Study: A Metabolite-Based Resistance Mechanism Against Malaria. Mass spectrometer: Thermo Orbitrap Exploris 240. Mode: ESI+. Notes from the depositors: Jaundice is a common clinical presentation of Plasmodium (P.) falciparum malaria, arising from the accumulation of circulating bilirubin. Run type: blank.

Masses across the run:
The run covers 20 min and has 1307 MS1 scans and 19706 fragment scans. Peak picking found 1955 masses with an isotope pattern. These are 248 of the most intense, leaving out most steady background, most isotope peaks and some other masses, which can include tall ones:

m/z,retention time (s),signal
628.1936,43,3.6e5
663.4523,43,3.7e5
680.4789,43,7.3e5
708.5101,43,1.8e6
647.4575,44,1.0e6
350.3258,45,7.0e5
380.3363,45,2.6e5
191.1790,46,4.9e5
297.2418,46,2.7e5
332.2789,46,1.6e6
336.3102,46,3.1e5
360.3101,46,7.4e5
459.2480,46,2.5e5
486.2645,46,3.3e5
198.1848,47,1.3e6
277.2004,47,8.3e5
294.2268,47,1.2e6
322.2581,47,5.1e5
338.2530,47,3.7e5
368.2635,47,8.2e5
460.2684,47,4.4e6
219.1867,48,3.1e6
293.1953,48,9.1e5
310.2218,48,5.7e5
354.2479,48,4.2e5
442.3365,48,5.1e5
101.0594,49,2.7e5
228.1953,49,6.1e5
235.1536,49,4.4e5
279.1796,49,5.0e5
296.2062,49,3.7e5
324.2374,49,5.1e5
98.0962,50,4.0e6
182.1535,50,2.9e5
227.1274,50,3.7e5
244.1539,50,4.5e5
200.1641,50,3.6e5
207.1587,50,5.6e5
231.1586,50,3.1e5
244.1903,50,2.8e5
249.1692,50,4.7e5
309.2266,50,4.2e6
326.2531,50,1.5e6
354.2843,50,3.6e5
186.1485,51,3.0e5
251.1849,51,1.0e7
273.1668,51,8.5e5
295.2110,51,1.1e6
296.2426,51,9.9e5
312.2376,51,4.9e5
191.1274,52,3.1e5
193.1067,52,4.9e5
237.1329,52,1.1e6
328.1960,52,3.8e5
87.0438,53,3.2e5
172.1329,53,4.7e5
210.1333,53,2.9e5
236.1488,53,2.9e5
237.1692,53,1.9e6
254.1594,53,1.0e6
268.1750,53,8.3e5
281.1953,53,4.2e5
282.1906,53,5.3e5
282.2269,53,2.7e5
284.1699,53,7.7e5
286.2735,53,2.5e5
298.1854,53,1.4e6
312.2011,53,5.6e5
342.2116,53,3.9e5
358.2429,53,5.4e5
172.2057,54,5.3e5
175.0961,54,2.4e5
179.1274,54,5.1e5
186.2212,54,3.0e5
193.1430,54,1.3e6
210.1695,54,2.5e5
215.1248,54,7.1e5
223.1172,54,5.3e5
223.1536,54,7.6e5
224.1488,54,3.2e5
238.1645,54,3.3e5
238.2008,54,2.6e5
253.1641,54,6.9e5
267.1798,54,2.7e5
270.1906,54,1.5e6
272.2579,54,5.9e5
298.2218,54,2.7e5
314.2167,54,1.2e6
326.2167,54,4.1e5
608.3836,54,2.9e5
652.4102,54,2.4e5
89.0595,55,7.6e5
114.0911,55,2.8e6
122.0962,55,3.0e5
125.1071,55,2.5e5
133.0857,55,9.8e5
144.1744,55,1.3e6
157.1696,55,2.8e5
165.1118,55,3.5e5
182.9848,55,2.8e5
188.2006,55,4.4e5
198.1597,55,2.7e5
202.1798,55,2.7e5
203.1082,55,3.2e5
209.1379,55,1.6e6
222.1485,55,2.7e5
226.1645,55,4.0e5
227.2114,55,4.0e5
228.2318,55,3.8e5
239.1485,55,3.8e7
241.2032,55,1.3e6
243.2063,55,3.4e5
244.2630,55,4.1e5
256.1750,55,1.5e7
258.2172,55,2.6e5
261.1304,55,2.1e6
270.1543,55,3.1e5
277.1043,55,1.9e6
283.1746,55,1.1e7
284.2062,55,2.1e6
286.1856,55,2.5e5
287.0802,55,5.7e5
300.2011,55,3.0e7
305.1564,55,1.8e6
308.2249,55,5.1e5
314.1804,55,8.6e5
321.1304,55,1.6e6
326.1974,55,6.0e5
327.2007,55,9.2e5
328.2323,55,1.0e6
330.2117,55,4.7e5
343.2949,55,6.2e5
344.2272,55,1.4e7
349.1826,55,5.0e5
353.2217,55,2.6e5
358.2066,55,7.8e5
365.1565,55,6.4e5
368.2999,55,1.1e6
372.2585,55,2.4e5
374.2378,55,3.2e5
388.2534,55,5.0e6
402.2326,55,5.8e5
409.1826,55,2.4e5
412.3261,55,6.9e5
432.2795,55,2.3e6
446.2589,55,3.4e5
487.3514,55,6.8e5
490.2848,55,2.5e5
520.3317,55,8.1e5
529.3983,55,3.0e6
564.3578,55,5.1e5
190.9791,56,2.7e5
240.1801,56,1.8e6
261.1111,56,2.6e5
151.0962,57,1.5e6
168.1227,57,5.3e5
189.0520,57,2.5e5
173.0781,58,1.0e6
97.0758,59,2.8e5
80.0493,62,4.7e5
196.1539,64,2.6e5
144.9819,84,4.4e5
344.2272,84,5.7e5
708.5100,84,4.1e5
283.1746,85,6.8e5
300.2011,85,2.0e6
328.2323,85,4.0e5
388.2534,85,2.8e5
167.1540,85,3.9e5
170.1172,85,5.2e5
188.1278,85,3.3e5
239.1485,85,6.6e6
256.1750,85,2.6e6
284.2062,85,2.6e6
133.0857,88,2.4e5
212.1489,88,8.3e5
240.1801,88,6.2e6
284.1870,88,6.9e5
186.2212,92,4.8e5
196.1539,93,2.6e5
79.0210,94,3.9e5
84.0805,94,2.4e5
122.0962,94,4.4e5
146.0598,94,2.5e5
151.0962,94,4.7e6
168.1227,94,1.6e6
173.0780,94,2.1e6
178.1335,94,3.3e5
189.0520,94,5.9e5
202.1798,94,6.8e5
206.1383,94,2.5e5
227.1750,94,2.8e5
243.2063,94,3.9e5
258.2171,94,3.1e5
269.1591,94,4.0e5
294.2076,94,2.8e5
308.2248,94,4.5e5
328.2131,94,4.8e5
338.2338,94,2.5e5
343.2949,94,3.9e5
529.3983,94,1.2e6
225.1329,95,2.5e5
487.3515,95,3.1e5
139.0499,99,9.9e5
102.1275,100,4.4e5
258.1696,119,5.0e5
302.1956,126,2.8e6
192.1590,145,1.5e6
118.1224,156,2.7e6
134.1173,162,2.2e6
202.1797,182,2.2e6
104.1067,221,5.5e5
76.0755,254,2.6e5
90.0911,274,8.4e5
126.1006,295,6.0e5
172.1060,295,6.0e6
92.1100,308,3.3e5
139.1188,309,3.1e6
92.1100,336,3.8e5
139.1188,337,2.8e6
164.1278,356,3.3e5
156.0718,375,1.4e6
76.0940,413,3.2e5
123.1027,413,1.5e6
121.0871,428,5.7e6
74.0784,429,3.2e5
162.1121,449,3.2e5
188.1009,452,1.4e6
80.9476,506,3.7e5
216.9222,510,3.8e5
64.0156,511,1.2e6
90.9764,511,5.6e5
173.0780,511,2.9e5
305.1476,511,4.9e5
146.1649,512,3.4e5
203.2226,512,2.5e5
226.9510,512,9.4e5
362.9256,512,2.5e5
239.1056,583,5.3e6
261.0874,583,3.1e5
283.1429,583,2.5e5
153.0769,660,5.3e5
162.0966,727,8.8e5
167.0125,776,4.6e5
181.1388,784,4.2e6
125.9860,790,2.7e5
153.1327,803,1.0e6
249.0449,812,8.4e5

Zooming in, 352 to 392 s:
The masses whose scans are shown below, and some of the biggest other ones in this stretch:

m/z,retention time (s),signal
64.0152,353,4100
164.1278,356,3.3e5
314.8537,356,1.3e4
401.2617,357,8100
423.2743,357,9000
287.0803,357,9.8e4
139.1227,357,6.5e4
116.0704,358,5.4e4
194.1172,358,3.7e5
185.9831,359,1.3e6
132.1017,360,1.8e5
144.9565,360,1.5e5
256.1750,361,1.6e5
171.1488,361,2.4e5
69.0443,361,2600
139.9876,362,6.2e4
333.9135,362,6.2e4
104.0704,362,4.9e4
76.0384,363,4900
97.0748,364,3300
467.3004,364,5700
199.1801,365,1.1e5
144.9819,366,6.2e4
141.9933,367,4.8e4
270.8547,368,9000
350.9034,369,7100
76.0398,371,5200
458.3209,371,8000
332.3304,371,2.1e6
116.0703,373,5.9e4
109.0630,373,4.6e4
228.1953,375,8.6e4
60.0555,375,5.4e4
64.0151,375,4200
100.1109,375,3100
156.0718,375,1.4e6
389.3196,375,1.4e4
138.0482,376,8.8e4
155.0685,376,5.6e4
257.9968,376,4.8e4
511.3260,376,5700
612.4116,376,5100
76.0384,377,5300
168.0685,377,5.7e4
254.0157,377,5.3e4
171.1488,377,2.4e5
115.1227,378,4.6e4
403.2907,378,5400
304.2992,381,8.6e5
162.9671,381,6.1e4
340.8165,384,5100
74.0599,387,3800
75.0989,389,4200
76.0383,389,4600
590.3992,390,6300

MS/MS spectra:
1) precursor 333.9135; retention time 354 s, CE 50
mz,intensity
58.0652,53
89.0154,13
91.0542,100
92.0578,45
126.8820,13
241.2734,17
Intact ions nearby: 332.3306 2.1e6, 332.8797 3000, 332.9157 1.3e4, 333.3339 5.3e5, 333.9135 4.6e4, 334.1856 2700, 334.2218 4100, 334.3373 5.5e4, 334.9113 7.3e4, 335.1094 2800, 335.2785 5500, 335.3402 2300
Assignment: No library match. Formula: undetermined. The spectrum may be mixed.

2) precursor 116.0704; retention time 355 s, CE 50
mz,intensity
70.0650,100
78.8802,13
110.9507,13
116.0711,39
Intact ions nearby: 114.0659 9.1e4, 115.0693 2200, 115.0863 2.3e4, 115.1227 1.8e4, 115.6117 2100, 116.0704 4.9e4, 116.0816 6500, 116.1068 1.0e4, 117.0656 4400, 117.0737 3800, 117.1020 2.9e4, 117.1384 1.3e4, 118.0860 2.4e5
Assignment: C5H10NO2+; most likely C5H9NO2 as [M+H]+. No structure assigned. Class: Carboxylic acids and derivatives.
Structure candidates for C5H9NO2 [M+H]+, most likely first:
  Proline, O=C(O)C1CCCN1: 26%
  none of these: 74%
Annotated peaks:
  70.0650 C4H8N+ loss of CH2O2
  116.0711 precursor

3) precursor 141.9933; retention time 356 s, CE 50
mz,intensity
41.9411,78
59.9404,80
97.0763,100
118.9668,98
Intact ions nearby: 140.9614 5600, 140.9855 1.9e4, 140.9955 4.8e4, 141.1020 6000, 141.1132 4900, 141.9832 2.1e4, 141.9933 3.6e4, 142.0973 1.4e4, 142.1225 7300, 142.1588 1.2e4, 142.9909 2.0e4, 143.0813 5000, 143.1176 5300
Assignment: Likely inorganic or metal-containing ion. The spectrum may be mixed.

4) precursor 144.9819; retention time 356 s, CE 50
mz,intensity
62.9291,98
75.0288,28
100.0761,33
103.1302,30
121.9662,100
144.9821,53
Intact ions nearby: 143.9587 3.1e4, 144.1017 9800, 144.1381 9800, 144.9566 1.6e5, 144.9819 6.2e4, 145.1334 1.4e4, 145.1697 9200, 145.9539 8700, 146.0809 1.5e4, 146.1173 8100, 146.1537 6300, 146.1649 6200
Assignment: Likely inorganic or metal-containing ion. A better scan would help confirm this. The spectrum may be mixed.

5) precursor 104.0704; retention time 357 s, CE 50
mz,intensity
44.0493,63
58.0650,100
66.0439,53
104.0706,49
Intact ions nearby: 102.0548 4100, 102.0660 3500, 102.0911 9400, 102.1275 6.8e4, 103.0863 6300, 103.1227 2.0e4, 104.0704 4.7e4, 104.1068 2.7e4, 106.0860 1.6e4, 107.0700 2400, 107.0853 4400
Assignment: C4H10NO2+; most likely C4H9NO2 as [M+H]+. No structure assigned.
Structure candidates for C4H9NO2 [M+H]+, most likely first:
  N-Ethylglycine, CCNCC(=O)O: 25%
  Dimethylglycine, CN(C)CC(=O)O: 6%
  3-amino-1-hydroxybutan-2-one, CC(N)C(=O)CO: 4%
  Methyl L-alaninate, COC(=O)C(C)N: 4%
  none of these: 61%
Annotated peaks:
  44.0493 C2H6N+ loss of C2H4O2
  58.0650 C3H8N+ loss of CH2O2
  104.0706 precursor

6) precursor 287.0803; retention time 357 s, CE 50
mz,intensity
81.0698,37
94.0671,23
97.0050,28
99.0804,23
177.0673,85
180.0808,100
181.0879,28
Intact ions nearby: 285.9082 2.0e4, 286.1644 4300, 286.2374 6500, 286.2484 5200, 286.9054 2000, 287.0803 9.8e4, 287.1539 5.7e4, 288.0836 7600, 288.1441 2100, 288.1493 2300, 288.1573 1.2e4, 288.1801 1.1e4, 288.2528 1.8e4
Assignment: Tentative composition C9H21O6P2+.
Structure candidates for C9H20O6P2 [M+H]+, most likely first:
  CCC1(COP(C)(=O)OC)COP(C)(=O)OC1: 38%
  none of these: 62%
Annotated peaks:
  81.0698 C6H9+
  97.0050 CH6O3P+
  99.0804 C6H11O+
  177.0673 C7H14O3P+

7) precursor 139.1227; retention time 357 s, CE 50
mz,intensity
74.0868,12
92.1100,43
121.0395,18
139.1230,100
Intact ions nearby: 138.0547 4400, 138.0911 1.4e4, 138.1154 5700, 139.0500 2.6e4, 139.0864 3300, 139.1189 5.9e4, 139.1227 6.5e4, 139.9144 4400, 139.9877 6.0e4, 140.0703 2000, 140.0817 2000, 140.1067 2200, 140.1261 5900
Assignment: Ion formula C8H15N2+; adduct and structure open. A better scan would help confirm this. The spectrum may be mixed.

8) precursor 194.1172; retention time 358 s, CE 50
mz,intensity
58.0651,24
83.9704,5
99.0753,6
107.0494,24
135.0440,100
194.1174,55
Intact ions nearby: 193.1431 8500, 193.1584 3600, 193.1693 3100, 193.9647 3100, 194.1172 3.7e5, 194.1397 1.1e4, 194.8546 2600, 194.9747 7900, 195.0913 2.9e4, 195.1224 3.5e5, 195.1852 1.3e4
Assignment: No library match. Formula: undetermined. Losses from the precursor: C3H9N to 135.0440.

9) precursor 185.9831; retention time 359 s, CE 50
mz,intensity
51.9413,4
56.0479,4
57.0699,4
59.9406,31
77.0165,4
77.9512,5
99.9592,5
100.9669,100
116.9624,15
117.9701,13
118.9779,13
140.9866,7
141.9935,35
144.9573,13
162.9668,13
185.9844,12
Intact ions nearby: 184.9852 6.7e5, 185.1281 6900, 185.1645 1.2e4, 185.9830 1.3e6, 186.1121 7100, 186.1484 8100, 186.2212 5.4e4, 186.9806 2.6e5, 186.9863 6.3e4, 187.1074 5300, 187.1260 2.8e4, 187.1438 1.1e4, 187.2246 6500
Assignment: Likely inorganic or metal-containing ion.

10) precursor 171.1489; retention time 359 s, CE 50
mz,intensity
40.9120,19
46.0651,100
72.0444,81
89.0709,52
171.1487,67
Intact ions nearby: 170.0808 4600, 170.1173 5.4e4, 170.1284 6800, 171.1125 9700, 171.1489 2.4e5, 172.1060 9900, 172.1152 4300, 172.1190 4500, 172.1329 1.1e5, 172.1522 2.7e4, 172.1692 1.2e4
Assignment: C9H19N2O+; most likely C9H18N2O as [M+H]+. No structure assigned. Class: Organic carbonic acids and derivatives.
Annotated peaks:
  46.0651 C2H8N+
  72.0444 C3H6NO+ loss of C6H13N
  89.0709 C3H9N2O+ loss of C6H10
  171.1487 precursor

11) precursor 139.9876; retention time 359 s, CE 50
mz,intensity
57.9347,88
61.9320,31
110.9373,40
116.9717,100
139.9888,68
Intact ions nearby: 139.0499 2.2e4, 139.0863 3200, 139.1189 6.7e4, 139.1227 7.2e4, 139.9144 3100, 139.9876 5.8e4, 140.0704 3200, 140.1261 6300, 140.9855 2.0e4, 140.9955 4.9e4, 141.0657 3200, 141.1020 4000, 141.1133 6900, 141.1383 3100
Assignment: Likely inorganic or metal-containing ion.

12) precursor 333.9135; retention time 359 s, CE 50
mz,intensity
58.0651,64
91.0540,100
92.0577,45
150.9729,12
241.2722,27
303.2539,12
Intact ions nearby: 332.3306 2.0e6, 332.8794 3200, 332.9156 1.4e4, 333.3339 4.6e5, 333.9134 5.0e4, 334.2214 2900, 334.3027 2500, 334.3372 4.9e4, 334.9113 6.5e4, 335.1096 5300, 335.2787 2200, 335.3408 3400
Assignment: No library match. Formula: undetermined. The spectrum may be mixed.

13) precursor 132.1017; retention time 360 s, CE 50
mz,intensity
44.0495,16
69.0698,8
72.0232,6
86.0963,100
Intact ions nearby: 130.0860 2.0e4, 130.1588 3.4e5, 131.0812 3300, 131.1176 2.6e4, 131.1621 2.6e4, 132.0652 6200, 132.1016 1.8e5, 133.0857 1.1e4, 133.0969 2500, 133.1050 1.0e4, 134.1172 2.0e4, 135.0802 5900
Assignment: [M+H]+ of C6H13NO2; probably Leucine, CC(C)CC(N)C(=O)O or a near isomer. Class: Carboxylic acids and derivatives.
Annotated peaks:
  44.0495 C2H6N+ loss of C4H8O2
  69.0698 C5H9+ loss of CH5NO2
  86.0963 C5H12N+ loss of CH2O2

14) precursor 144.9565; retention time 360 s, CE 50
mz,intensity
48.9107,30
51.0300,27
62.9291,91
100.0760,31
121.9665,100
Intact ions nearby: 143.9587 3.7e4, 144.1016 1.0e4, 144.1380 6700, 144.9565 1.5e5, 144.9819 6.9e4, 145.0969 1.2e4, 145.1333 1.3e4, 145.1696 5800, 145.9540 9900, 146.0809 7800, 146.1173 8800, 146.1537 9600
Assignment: Likely inorganic or metal-containing ion.

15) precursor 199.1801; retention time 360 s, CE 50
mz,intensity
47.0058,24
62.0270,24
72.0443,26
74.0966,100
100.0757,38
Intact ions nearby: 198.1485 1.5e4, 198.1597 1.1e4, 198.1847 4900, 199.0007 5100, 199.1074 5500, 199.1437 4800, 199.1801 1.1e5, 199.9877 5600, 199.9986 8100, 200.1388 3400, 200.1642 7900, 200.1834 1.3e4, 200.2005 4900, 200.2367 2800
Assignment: C11H23N2O+; most likely C11H22N2O as [M+H]+. No structure assigned. Class: Organic carbonic acids and derivatives.
Annotated peaks:
  72.0443 C3H6NO+
  74.0966 C4H12N+
  100.0757 C5H10NO+ loss of C6H13N

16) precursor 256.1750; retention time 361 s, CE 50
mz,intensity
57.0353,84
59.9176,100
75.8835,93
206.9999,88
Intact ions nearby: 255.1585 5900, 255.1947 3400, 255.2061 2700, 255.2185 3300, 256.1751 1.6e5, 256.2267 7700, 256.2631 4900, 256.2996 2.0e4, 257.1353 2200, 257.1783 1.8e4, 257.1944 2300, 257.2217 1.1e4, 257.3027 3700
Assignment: Ion formula C10H26NO6+; adduct and structure open. Another ion of the same compound would help confirm this. Some main peaks are unassigned, so the spectrum may be mixed.

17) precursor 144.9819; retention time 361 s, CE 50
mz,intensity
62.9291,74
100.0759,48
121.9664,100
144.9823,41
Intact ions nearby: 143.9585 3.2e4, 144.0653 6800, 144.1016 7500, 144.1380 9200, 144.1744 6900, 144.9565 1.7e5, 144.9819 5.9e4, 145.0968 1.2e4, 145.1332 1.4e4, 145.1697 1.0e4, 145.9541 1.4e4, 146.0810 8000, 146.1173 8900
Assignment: Likely inorganic or metal-containing ion. A better scan would help confirm this. The spectrum may be mixed.

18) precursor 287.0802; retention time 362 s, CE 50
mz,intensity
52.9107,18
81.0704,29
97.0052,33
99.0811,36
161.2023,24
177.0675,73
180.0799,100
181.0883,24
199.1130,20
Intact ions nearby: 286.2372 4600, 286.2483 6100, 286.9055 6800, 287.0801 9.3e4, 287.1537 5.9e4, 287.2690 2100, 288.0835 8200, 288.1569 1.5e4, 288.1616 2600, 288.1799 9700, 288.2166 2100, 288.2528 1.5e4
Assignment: Tentative composition C9H21O6P2+. Some main peaks are unassigned, so the spectrum may be mixed.

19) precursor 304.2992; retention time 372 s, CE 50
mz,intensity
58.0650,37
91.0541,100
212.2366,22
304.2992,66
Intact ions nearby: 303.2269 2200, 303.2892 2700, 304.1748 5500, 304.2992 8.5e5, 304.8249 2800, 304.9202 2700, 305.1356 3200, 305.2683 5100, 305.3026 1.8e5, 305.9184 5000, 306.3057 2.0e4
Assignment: Benzododecinium, CCCCCCCCCCCC[N+](C)(C)Cc1ccccc1 or a close isomer (C21H38N, [M]+). Class: Benzene and substituted derivatives.
Annotated peaks:
  58.0650 C3H8N+
  91.0541 C7H7+
  212.2366 C14H30N+ loss of C7H8
  304.2992 precursor

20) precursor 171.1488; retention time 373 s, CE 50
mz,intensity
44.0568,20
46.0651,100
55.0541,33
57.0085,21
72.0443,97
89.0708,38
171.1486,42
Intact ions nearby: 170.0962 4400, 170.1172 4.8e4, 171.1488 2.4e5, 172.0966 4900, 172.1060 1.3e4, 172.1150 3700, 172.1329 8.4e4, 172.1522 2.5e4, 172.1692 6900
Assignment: 3-Cyclohexyl-1,1-dimethylurea, CN(C)C(=O)NC1CCCCC1; C9H18N2O, [M+H]+. No standard was run. Class: Organic carbonic acids and derivatives.
Structure candidates for C9H18N2O [M+H]+, most likely first:
  3-Cyclohexyl-1,1-dimethylurea, CN(C)C(=O)NC1CCCCC1: 90%
  none of these: 10%
Annotated peaks:
  46.0651 C2H8N+
  55.0541 C4H7+
  72.0443 C3H6NO+ loss of C6H13N
  89.0708 C3H9N2O+ loss of C6H10
  171.1486 precursor

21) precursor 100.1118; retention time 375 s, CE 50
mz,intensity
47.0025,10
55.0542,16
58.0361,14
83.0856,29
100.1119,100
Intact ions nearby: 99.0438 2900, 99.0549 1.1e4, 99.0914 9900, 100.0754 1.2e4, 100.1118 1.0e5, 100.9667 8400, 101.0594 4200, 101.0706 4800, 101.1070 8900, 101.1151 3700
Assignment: Ion formula C6H14N+; adduct and structure open.
Annotated peaks:
  55.0542 C4H7+ loss of C2H7N
  83.0856 C6H11+ loss of NH3
  100.1119 precursor

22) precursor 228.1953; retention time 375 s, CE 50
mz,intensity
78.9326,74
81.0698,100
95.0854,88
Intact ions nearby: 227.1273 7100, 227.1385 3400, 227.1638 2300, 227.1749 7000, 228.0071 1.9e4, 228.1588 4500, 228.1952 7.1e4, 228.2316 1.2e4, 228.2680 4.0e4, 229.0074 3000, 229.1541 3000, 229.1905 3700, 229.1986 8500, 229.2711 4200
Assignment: Ion formula C13H26NO2+; adduct and structure open.
Annotated peaks:
  81.0698 C6H9+
  95.0854 C7H11+

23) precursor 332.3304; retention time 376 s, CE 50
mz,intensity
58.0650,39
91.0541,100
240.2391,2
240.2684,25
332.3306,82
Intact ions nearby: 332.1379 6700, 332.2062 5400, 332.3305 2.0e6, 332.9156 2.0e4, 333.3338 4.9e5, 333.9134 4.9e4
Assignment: Benzyl-dimethyl-tetradecylammonium, CCCCCCCCCCCCCC[N+](C)(C)Cc1ccccc1 or a close isomer (C23H42N, [M]+). Class: Benzene and substituted derivatives.
Annotated peaks:
  58.0650 C3H8N+
  91.0541 C7H7+
  240.2684 C16H34N+ loss of C7H8
  332.3306 precursor

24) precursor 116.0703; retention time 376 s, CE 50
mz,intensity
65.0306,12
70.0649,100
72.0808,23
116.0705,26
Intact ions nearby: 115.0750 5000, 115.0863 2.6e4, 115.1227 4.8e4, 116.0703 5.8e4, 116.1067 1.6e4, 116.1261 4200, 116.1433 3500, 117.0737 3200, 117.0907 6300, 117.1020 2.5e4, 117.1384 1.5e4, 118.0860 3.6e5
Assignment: Ion formula C5H10NO2+; adduct and structure open. Class: Carboxylic acids and derivatives.
Structure candidates for C5H9NO2 [M+H]+, most likely first:
  Proline, O=C(O)C1CCCN1: 26%
  3-amino-4,4-dimethyloxetan-2-one, CC1(C)OC(=O)C1N: 3%
  Allylglycine, C=CCC(N)C(=O)O: 3%
  none of these: 68%
Annotated peaks:
  70.0649 C4H8N+ loss of CH2O2
  72.0808 C4H10N+ loss of CO2
  116.0705 precursor

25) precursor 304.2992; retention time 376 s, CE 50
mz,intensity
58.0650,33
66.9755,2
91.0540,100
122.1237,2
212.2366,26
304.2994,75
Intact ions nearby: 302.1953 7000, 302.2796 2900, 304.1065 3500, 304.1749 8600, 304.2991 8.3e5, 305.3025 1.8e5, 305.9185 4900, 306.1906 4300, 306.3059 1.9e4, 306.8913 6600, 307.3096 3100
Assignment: Ion formula C21H38N+; adduct and structure open.
Annotated peaks:
  58.0650 C3H8N+
  91.0540 C7H7+
  212.2366 C14H30N+ loss of C7H8
  304.2994 precursor

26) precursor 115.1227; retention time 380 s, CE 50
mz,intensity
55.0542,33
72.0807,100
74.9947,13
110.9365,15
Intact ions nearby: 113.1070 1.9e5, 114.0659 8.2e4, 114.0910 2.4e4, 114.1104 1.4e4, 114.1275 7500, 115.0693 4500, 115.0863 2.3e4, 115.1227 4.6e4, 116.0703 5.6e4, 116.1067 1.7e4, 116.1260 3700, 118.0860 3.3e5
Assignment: Ion formula C6H15N2+; adduct and structure open.
Annotated peaks:
  55.0542 C4H7+ loss of C2H8N2
  72.0807 C4H10N+ loss of C2H5N

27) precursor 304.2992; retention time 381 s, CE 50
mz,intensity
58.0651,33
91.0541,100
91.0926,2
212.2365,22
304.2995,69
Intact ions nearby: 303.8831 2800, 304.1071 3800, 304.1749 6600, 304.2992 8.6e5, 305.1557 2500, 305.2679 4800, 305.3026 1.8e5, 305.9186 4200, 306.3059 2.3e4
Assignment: Benzododecinium, CCCCCCCCCCCC[N+](C)(C)Cc1ccccc1 or a close isomer (C21H38N, [M]+). Class: Benzene and substituted derivatives.
Annotated peaks:
  58.0651 C3H8N+
  91.0541 C7H7+
  212.2365 C14H30N+ loss of C7H8
  304.2995 precursor

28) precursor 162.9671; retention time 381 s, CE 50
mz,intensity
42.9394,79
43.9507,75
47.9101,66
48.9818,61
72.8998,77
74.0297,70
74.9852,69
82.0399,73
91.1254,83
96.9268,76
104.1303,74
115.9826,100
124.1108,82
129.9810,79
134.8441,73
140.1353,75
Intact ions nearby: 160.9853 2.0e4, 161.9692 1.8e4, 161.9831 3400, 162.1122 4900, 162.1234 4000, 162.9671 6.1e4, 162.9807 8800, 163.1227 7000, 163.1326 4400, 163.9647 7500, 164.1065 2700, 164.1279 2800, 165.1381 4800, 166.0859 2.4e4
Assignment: Likely inorganic or metal-containing ion.

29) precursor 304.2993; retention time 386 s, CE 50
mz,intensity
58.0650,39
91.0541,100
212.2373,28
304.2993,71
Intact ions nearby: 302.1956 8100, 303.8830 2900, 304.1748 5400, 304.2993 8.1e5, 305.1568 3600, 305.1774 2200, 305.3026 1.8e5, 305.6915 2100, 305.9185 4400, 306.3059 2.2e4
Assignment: Benzododecinium, CCCCCCCCCCCC[N+](C)(C)Cc1ccccc1 or a close isomer (C21H38N, [M]+). Class: Benzene and substituted derivatives.
Annotated peaks:
  58.0650 C3H8N+
  91.0541 C7H7+
  212.2373 C14H30N+ loss of C7H8
  304.2993 precursor

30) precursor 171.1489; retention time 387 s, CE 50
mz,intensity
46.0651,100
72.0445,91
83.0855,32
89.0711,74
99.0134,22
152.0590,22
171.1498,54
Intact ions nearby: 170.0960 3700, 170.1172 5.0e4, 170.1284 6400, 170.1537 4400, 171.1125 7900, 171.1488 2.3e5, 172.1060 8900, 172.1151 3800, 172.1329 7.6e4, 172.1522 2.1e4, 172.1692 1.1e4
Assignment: 3-Cyclohexyl-1,1-dimethylurea, CN(C)C(=O)NC1CCCCC1; C9H18N2O, [M+H]+. No standard was run. Class: Organic carbonic acids and derivatives.
Structure candidates for C9H18N2O [M+H]+, most likely first:
  3-Cyclohexyl-1,1-dimethylurea, CN(C)C(=O)NC1CCCCC1: 90%
  none of these: 10%
Annotated peaks:
  46.0651 C2H8N+
  72.0445 C3H6NO+ loss of C6H13N
  83.0855 C6H11+ (piece *C1CCCCC1)
  89.0711 C3H9N2O+ loss of C6H10
  171.1498 precursor

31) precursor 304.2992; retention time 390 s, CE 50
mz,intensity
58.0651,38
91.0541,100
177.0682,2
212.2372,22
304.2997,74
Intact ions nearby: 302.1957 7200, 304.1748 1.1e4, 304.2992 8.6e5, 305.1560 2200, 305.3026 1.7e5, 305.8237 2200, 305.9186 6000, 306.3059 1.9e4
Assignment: Benzododecinium, CCCCCCCCCCCC[N+](C)(C)Cc1ccccc1 or a close isomer (C21H38N, [M]+).
Annotated peaks:
  58.0651 C3H8N+
  91.0541 C7H7+
  212.2372 C14H30N+ loss of C7H8
  304.2997 precursor

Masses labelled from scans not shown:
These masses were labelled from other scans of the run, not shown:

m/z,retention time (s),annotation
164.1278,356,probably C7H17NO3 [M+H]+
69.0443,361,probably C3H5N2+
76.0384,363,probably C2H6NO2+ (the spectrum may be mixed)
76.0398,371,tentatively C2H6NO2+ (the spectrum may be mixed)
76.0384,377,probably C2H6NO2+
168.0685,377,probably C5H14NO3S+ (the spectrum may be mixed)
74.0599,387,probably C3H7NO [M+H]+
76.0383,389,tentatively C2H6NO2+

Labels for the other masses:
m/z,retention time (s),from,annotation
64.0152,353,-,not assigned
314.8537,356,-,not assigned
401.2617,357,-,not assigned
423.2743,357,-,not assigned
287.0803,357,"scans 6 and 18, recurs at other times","tentatively C9H21O6P2+ (perhaps background, or a peak's tail)"
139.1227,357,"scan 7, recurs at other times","probably C8H15N2+ (the spectrum may be mixed) (perhaps background, or a peak's tail)"
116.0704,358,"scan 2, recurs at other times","probably C5H9NO2 [M+H]+ (perhaps background, or a peak's tail)"
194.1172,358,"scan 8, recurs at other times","not assigned (perhaps background, or a peak's tail)"
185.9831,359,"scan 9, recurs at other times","probably an inorganic or metal-containing ion (perhaps background, or a peak's tail)"
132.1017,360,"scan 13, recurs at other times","likely Leucine or an isomer, C6H13NO2 [M+H]+ (perhaps background, or a peak's tail)"
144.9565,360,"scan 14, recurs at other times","probably an inorganic or metal-containing ion (perhaps background, or a peak's tail)"
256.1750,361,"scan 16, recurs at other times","probably C10H26NO6+ (the spectrum may be mixed) (perhaps background, or a peak's tail)"
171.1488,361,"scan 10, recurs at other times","probably C9H18N2O [M+H]+ (perhaps background, or a peak's tail)"
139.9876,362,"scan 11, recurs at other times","probably an inorganic or metal-containing ion (perhaps background, or a peak's tail)"
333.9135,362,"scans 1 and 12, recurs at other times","not assigned (perhaps background, or a peak's tail)"
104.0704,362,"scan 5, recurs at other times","probably C4H9NO2 [M+H]+ (perhaps background, or a peak's tail)"
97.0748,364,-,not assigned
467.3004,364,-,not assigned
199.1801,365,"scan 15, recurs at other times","probably C11H22N2O [M+H]+ (perhaps background, or a peak's tail)"
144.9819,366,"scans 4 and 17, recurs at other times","probably an inorganic or metal-containing ion (perhaps background, or a peak's tail)"
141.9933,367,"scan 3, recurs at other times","probably an inorganic or metal-containing ion (perhaps background, or a peak's tail)"
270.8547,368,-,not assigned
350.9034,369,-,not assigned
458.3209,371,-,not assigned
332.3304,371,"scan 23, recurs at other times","Benzyl-dimethyl-tetradecylammonium or an isomer, C23H42N [M]+, usually a lab contaminant (perhaps background, or a peak's tail)"
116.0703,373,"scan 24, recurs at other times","C5H10NO2+ (perhaps background, or a peak's tail)"
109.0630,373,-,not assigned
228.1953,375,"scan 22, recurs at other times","C13H26NO2+ (perhaps background, or a peak's tail)"
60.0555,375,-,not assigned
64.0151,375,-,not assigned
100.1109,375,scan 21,C6H14N+
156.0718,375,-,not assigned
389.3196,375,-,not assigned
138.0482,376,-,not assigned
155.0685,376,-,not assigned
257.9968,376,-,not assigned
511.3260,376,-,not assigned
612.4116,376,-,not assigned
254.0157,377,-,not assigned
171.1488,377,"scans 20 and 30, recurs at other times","3-Cyclohexyl-1,1-dimethylurea, C9H18N2O [M+H]+ (perhaps background, or a peak's tail)"
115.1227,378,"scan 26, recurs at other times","C6H15N2+ (perhaps background, or a peak's tail)"
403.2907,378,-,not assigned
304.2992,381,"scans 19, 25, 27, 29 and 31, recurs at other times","Benzododecinium or an isomer, C21H38N [M]+, usually a lab contaminant (perhaps background, or a peak's tail)"
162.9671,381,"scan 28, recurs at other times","probably an inorganic or metal-containing ion (perhaps background, or a peak's tail)"
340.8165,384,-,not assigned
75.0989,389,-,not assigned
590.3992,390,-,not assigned